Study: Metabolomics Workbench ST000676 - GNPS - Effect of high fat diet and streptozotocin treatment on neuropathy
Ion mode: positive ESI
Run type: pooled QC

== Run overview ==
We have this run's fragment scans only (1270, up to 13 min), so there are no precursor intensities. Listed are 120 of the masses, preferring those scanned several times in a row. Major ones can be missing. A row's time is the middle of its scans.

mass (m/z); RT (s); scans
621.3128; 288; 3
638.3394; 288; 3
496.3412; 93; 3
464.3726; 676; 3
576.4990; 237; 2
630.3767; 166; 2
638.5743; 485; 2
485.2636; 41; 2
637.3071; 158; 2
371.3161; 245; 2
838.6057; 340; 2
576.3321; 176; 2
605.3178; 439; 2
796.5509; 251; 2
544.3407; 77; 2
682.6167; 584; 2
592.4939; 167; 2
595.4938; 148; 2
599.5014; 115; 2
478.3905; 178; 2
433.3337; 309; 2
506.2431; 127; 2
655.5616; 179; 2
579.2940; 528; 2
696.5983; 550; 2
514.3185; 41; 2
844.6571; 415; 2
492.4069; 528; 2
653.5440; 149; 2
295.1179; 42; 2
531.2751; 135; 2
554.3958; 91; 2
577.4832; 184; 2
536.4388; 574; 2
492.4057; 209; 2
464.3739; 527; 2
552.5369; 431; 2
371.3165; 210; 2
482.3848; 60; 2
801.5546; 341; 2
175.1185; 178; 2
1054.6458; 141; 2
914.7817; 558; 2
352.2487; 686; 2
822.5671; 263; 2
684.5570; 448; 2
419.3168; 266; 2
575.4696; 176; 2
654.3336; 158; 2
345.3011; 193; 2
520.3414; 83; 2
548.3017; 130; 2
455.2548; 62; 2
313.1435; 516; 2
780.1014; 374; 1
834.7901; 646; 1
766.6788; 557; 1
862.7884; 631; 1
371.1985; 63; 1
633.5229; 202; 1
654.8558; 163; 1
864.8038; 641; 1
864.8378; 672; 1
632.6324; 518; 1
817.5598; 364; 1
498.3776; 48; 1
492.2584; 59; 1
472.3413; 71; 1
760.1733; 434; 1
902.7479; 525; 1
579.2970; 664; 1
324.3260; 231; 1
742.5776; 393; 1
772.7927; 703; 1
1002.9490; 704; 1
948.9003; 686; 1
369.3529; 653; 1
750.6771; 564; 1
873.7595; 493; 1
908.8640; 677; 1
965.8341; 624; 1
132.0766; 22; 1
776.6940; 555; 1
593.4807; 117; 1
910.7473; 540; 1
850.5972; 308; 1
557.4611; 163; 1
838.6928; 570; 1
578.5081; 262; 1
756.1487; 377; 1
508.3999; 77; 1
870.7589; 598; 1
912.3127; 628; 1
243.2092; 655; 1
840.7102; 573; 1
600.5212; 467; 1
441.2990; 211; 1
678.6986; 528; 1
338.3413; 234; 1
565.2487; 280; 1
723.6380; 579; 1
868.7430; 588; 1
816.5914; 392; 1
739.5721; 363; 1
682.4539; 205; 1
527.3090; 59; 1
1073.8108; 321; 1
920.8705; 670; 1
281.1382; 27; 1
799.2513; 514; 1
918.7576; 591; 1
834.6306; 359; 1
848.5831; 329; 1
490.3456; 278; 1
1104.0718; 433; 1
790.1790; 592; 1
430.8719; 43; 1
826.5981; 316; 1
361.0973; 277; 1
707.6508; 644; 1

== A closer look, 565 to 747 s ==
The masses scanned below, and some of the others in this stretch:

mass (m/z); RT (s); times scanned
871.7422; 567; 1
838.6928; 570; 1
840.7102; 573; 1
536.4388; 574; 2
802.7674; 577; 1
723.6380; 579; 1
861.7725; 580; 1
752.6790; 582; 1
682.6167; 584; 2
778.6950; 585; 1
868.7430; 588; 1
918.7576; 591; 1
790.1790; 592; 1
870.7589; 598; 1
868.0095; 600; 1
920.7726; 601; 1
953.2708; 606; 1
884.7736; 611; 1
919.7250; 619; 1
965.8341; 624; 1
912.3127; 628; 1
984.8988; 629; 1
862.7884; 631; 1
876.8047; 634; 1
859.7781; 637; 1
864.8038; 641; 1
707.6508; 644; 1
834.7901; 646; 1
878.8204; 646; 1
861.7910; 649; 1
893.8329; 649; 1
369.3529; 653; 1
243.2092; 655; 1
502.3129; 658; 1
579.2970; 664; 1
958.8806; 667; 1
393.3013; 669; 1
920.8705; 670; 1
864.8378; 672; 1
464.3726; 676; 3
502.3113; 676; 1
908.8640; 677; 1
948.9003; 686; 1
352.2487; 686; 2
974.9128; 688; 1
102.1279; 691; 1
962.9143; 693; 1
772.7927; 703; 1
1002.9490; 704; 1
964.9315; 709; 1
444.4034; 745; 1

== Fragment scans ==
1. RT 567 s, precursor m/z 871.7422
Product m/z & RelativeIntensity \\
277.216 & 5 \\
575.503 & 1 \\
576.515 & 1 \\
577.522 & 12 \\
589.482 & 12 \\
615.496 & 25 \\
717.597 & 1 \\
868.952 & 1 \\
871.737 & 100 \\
Ion formula probably C55H99O7+.
Fragment ions: 277.216 C18H29O2+; 577.522 C37H69O4+; 589.482 C37H65O5+; 615.496 C39H67O5+; 871.737 precursor

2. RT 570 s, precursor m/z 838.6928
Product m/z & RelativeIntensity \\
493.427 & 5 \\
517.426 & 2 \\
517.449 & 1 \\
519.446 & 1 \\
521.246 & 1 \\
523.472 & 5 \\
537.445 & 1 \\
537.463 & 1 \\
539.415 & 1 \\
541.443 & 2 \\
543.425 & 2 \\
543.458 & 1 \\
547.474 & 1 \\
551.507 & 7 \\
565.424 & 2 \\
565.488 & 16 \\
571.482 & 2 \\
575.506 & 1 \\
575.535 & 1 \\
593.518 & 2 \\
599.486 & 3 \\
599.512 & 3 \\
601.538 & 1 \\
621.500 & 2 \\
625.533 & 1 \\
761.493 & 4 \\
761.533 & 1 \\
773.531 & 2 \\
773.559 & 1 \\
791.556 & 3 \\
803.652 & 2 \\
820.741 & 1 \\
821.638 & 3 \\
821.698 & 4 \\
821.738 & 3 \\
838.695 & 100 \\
Ion formula probably C53H92NO6+. (p = 0.76). Likely class: Glycerolipids.
Fragment ions: 493.427 C31H57O4+; 517.426 C33H57O4+; 523.472 C33H63O4+; 541.443 C32H61O6+; 543.425 C34H57NO4+•; 547.474 C35H63O4+; 551.507 C38H65NO+•; 565.424 C37H57O4+; 565.488 C38H63NO2+•; 593.518 C40H67NO2+•; 601.538 C36H73O6+; 621.500 C37H67NO6+•; 803.652 C53H87O5+ (loss of H2O + NH3); 838.695 precursor

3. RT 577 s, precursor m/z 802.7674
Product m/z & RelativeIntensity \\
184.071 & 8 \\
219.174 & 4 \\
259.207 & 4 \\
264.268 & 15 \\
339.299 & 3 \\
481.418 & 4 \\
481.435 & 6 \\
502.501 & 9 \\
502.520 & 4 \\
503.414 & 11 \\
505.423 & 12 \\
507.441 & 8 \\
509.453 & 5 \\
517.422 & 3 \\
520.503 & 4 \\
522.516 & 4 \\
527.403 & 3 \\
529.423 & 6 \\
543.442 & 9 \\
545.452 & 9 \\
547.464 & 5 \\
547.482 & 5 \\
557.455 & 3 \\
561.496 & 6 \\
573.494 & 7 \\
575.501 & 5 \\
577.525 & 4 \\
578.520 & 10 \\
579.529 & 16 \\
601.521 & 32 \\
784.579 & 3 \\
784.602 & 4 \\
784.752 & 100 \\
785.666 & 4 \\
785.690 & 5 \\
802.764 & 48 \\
Likely formula C52H99NO4 ([M+H]+, ion C52H100NO4+). A better scan would help confirm this. (p = 0.81).
Fragment ions: 264.268 C18H34N+; 505.423 C32H57O4+; 507.441 C32H59O4+; 575.501 C37H67O4+; 784.752 C52H98NO3+ (loss of H2O); 802.764 precursor
Candidates for C52H99NO4 [M+H]+, with the chance of each: CCCCCCCCC=CCCCCCCCC(=O)OCC(NC(=O)CCCCCCCCCCCCCCC)C(O)C=CCCCCCCCCCCCCC (0.42); CCCCCCCCC=CCCCCCCCC(=O)NC(COC(=O)CCCCCCCCCCCCCCC)C(O)C=CCCCCCCCCCCCCC (0.13); other (0.45)

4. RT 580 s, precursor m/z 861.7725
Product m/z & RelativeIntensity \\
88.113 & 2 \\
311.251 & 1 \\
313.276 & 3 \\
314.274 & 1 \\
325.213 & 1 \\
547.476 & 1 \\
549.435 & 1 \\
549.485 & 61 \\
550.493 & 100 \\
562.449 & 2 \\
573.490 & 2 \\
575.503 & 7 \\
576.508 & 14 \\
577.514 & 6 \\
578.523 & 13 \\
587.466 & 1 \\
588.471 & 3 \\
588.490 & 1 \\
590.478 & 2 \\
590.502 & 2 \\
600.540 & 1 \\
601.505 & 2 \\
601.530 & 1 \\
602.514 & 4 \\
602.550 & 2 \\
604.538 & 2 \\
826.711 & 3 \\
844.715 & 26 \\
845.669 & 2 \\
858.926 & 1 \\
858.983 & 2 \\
Ion formula probably C54H102NO6+.

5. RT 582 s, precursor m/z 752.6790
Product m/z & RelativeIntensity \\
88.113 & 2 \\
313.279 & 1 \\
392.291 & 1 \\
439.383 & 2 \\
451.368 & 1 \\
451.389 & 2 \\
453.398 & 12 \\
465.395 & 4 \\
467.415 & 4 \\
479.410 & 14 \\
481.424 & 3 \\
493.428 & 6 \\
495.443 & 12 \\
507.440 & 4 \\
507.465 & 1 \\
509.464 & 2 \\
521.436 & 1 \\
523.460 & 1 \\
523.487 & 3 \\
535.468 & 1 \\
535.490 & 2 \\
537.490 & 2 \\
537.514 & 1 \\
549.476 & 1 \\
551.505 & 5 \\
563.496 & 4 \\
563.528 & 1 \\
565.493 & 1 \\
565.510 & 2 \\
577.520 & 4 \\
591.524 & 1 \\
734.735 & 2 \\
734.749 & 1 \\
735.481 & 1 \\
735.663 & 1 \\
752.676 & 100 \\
Ion formula probably C46H90NO6+. A better scan would help confirm this. (p = 0.77).
Fragment ions: 465.395 C29H53O4+; 479.410 C30H55O4+; 481.424 C30H57O4+; 495.443 C31H59O4+; 507.440 C32H59O4+; 537.490 C34H65O4+; 551.505 C35H67O4+; 577.520 C37H69O4+; 752.676 precursor

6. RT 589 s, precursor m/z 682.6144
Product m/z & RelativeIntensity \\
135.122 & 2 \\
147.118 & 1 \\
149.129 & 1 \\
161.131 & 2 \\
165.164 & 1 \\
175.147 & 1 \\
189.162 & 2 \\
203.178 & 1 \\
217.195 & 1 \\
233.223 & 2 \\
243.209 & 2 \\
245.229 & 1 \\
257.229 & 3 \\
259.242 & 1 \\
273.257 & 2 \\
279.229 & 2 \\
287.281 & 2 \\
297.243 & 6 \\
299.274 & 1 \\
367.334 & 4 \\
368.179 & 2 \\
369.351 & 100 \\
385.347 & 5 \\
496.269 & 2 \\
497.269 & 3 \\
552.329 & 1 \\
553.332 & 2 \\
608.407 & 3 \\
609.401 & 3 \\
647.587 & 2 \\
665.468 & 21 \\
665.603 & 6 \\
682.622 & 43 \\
Probably CE 18:2;O, C45H76O3, as [M+NH4]+. A better scan would help confirm this. (p = 0.90).
Fragment ions: 297.243 C18H33O3+; 369.351 C27H45+; 385.347 C27H45O+

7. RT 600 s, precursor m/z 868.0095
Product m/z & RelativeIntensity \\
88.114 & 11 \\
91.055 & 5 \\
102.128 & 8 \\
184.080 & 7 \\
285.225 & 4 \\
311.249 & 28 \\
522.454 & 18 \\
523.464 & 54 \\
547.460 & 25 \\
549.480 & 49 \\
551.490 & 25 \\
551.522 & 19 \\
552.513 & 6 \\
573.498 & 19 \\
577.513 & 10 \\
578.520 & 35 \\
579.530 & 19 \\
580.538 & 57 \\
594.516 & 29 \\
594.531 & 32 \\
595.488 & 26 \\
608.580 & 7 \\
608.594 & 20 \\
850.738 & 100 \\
Fragments with one fitting formula: 102.128 C6H16N+, 91.055 C7H7+. No confident formula. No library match.

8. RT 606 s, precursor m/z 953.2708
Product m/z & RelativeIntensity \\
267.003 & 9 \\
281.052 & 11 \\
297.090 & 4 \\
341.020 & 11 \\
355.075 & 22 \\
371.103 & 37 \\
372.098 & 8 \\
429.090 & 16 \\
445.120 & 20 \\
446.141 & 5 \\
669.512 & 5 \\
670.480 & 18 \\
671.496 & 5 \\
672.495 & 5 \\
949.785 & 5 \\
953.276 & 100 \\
Likely siloxane background ion. (p = 0.95)

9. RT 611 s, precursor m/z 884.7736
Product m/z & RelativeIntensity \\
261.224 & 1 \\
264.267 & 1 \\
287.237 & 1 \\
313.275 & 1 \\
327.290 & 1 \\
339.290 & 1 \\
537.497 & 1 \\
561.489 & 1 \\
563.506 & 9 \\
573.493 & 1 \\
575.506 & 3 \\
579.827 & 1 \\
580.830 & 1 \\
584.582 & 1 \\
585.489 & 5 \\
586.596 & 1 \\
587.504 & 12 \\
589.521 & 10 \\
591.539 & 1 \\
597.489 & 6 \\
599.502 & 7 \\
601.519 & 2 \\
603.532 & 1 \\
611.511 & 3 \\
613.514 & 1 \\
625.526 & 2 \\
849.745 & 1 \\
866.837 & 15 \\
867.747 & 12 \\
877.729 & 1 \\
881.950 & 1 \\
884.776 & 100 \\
Ion formula C56H102NO6+; adduct and structure open. (p = 0.99). Likely class: Glycerolipids.
Fragment ions: 264.267 C18H34N+; 287.237 C20H31O+; 339.290 C21H39O3+; 561.489 C36H65O4+; 575.506 C37H67O4+; 585.489 C38H65O4+; 587.504 C38H67O4+; 589.521 C38H69O4+; 597.489 C39H65O4+; 599.502 C39H67O4+; 601.519 C39H69O4+; 603.532 C39H71O4+; 867.747 C56H99O6+ (loss of NH3); 884.776 precursor

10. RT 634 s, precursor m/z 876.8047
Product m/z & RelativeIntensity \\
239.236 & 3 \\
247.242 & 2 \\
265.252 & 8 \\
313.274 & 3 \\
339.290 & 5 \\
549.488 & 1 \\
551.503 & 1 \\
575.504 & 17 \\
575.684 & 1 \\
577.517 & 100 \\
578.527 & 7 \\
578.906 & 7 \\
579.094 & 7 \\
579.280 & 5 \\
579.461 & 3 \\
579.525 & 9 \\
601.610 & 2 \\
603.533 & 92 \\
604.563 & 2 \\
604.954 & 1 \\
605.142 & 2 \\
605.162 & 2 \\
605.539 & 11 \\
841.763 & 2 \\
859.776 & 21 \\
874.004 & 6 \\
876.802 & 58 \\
Level 3: TG 52:2 | C55H102O6 | [M+NH4]+. Only the total of carbons and double bonds is known.
Fragment ions: 265.252 C18H33O+; 339.290 C21H39O3+; 575.504 C37H67O4+; 577.517 C37H69O4+; 603.533 C39H71O4+; 605.539 C38H71NO4+•; 859.776 C55H103O6+ (loss of NH3); 876.802 precursor

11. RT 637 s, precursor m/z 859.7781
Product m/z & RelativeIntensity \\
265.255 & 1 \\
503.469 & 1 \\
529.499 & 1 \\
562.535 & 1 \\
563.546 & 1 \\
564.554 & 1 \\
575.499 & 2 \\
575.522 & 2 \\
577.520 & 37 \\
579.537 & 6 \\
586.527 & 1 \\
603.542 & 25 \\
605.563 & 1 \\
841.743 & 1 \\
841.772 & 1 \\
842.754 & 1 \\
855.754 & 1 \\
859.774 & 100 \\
Comes out with scan 10, and together they fit one molecule, C55H102O6, as [M+NH4]+ there and [M+H]+ here. The ion is then C55H103O6+.
Fragment ions: 575.522 C34H71O6+; 577.520 C37H69O4+; 579.537 C37H71O4+; 859.774 precursor

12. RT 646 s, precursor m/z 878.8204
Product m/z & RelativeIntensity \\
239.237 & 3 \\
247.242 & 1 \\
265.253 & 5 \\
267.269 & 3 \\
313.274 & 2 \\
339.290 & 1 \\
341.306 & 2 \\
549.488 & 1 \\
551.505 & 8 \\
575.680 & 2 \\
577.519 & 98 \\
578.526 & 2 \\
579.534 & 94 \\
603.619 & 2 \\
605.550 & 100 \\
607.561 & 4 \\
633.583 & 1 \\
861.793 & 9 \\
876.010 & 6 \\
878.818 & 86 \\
[M+NH4]+ of TG 52:1, C55H104O6 (rule-based lipid annotation).
Fragment ions: 265.253 C18H33O+; 551.505 C35H67O4+; 577.519 C37H69O4+; 579.534 C37H71O4+; 605.550 C39H73O4+; 861.793 C55H105O6+ (loss of NH3); 878.818 precursor

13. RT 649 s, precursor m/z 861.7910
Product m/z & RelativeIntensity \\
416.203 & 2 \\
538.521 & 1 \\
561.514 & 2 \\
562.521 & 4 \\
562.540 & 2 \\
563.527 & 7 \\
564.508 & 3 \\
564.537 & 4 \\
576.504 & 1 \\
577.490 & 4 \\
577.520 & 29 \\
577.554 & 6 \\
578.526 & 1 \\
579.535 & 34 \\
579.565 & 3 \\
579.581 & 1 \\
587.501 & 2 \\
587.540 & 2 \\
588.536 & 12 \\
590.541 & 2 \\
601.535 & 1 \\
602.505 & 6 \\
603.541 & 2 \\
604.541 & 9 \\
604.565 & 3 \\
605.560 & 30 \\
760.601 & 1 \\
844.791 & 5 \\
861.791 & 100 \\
Comes out with scan 12, and together they fit one molecule, C55H104O6, as [M+NH4]+ there and [M+H]+ here. That would make the ion C55H105O6+.
Fragment ions: 577.520 C37H69O4+; 577.554 C38H73O3+; 579.535 C37H71O4+; 587.540 C39H71O3+; 604.541 C39H72O4+•; 844.791 C55H104O5+•; 861.791 precursor

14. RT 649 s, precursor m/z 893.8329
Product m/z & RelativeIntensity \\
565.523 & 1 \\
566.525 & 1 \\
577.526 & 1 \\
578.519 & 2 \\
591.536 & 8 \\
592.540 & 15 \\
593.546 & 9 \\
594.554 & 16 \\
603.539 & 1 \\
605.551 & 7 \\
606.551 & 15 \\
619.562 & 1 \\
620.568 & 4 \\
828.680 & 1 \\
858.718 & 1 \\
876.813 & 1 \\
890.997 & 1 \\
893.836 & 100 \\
Ion formula probably C56H110NO6+. The selected precursor is its M+1 isotope peak.

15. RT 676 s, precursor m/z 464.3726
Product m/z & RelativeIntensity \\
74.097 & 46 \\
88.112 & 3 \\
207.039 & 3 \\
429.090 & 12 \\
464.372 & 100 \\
Ion formula probably C28H50NO4+. A better scan would help confirm this. (p = 0.74).
Fragment ions: 74.097 C4H12N+; 88.112 C5H14N+; 464.372 precursor

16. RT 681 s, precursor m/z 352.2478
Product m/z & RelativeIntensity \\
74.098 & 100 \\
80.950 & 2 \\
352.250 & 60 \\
Ion formula probably C20H34NO4+. A better scan would help confirm this.

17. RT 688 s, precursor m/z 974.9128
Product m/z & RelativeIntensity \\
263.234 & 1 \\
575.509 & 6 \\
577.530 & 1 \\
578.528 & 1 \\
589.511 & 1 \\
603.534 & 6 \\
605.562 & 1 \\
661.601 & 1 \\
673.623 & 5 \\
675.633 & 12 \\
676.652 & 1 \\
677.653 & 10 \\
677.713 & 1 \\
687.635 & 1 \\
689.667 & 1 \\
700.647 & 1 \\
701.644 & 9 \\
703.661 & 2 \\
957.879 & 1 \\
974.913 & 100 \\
Ion formula C62H120NO6+; adduct and structure open. (p = 1.00).
Fragment ions: 603.534 C39H71O4+; 677.713 C46H93O2+; 700.647 C42H86NO6+; 701.644 C46H85O4+; 703.661 C46H87O4+; 957.879 C62H117O6+ (loss of NH3); 974.913 precursor

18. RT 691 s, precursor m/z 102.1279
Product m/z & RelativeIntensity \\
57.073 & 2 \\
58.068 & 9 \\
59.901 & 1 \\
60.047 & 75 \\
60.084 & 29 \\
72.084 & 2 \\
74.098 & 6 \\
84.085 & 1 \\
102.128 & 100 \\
Ion formula probably C6H16N+.

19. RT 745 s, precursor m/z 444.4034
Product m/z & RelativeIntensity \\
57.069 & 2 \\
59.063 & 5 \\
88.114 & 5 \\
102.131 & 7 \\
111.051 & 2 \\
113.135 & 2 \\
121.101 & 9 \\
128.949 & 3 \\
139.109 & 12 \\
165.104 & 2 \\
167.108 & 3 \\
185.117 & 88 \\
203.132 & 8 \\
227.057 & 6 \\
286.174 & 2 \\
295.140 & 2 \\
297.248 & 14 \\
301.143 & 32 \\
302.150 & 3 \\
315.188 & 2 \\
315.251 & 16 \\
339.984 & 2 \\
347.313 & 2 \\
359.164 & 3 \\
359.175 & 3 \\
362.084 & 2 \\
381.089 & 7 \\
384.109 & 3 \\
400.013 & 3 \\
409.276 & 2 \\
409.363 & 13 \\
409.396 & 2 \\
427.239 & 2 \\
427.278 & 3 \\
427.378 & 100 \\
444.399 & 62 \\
Mass differences fit H2O + NH3 to 409.363. Fragments with one fitting formula: 121.101 C9H13+. No confident formula. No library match.

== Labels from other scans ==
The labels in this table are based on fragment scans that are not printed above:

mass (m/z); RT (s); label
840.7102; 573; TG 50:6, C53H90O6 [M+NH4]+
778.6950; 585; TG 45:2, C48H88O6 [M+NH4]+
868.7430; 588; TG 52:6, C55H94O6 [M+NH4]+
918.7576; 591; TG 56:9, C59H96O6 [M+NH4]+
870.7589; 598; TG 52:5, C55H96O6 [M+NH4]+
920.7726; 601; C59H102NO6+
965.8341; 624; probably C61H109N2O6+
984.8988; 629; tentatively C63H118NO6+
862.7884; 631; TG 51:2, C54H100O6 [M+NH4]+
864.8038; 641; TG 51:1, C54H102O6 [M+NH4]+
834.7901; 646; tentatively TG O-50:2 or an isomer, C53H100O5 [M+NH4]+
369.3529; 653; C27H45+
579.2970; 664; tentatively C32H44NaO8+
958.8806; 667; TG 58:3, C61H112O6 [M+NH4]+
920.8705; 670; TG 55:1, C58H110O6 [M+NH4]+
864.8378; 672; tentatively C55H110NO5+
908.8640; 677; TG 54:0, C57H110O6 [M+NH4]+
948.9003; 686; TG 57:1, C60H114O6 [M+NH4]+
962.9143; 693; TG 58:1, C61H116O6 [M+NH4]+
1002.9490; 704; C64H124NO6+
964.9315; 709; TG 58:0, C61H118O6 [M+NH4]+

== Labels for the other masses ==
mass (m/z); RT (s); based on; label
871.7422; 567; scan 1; tentatively C55H99O7+
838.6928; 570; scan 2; tentatively C53H92NO6+
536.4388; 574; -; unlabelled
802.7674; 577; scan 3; probably C52H99NO4 [M+H]+
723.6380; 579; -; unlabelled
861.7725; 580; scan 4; perhaps an isotope peak of C54H102NO6+
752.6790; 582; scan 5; tentatively C46H90NO6+
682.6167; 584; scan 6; likely CE 18:2;O, C45H76O3 [M+NH4]+
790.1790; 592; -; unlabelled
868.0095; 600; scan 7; unlabelled
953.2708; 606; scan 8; probably a siloxane background ion
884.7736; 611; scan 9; C56H102NO6+
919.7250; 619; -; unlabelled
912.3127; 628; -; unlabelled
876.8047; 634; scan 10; TG 52:2, C55H102O6 [M+NH4]+
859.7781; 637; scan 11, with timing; probably [M+H]+ of the molecule that gives 876.8047 (TG 52:2)
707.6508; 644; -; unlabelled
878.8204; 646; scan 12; TG 52:1, C55H104O6 [M+NH4]+
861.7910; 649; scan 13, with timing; probably [M+H]+ of the molecule that gives 878.8204 (TG 52:1)
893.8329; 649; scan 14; perhaps an isotope peak of C56H110NO6+
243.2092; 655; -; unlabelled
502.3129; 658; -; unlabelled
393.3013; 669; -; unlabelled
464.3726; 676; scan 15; tentatively C28H50NO4+
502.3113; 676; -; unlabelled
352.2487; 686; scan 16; tentatively C20H34NO4+
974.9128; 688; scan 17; C62H120NO6+
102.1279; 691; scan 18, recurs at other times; tentatively C6H16N+ (perhaps background, or a peak's tail)
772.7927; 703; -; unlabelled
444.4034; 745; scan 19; unlabelled

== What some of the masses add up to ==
- At 634 s, 2 masses probably come from one molecule, TG 52:2 (C55H102O6): 876.8047 [M+NH4]+ and 859.7781 [M+H]+.
- At 646 s, 2 masses probably come from one molecule, TG 52:1 (C55H104O6): 878.8204 [M+NH4]+ and 861.7910 [M+H]+.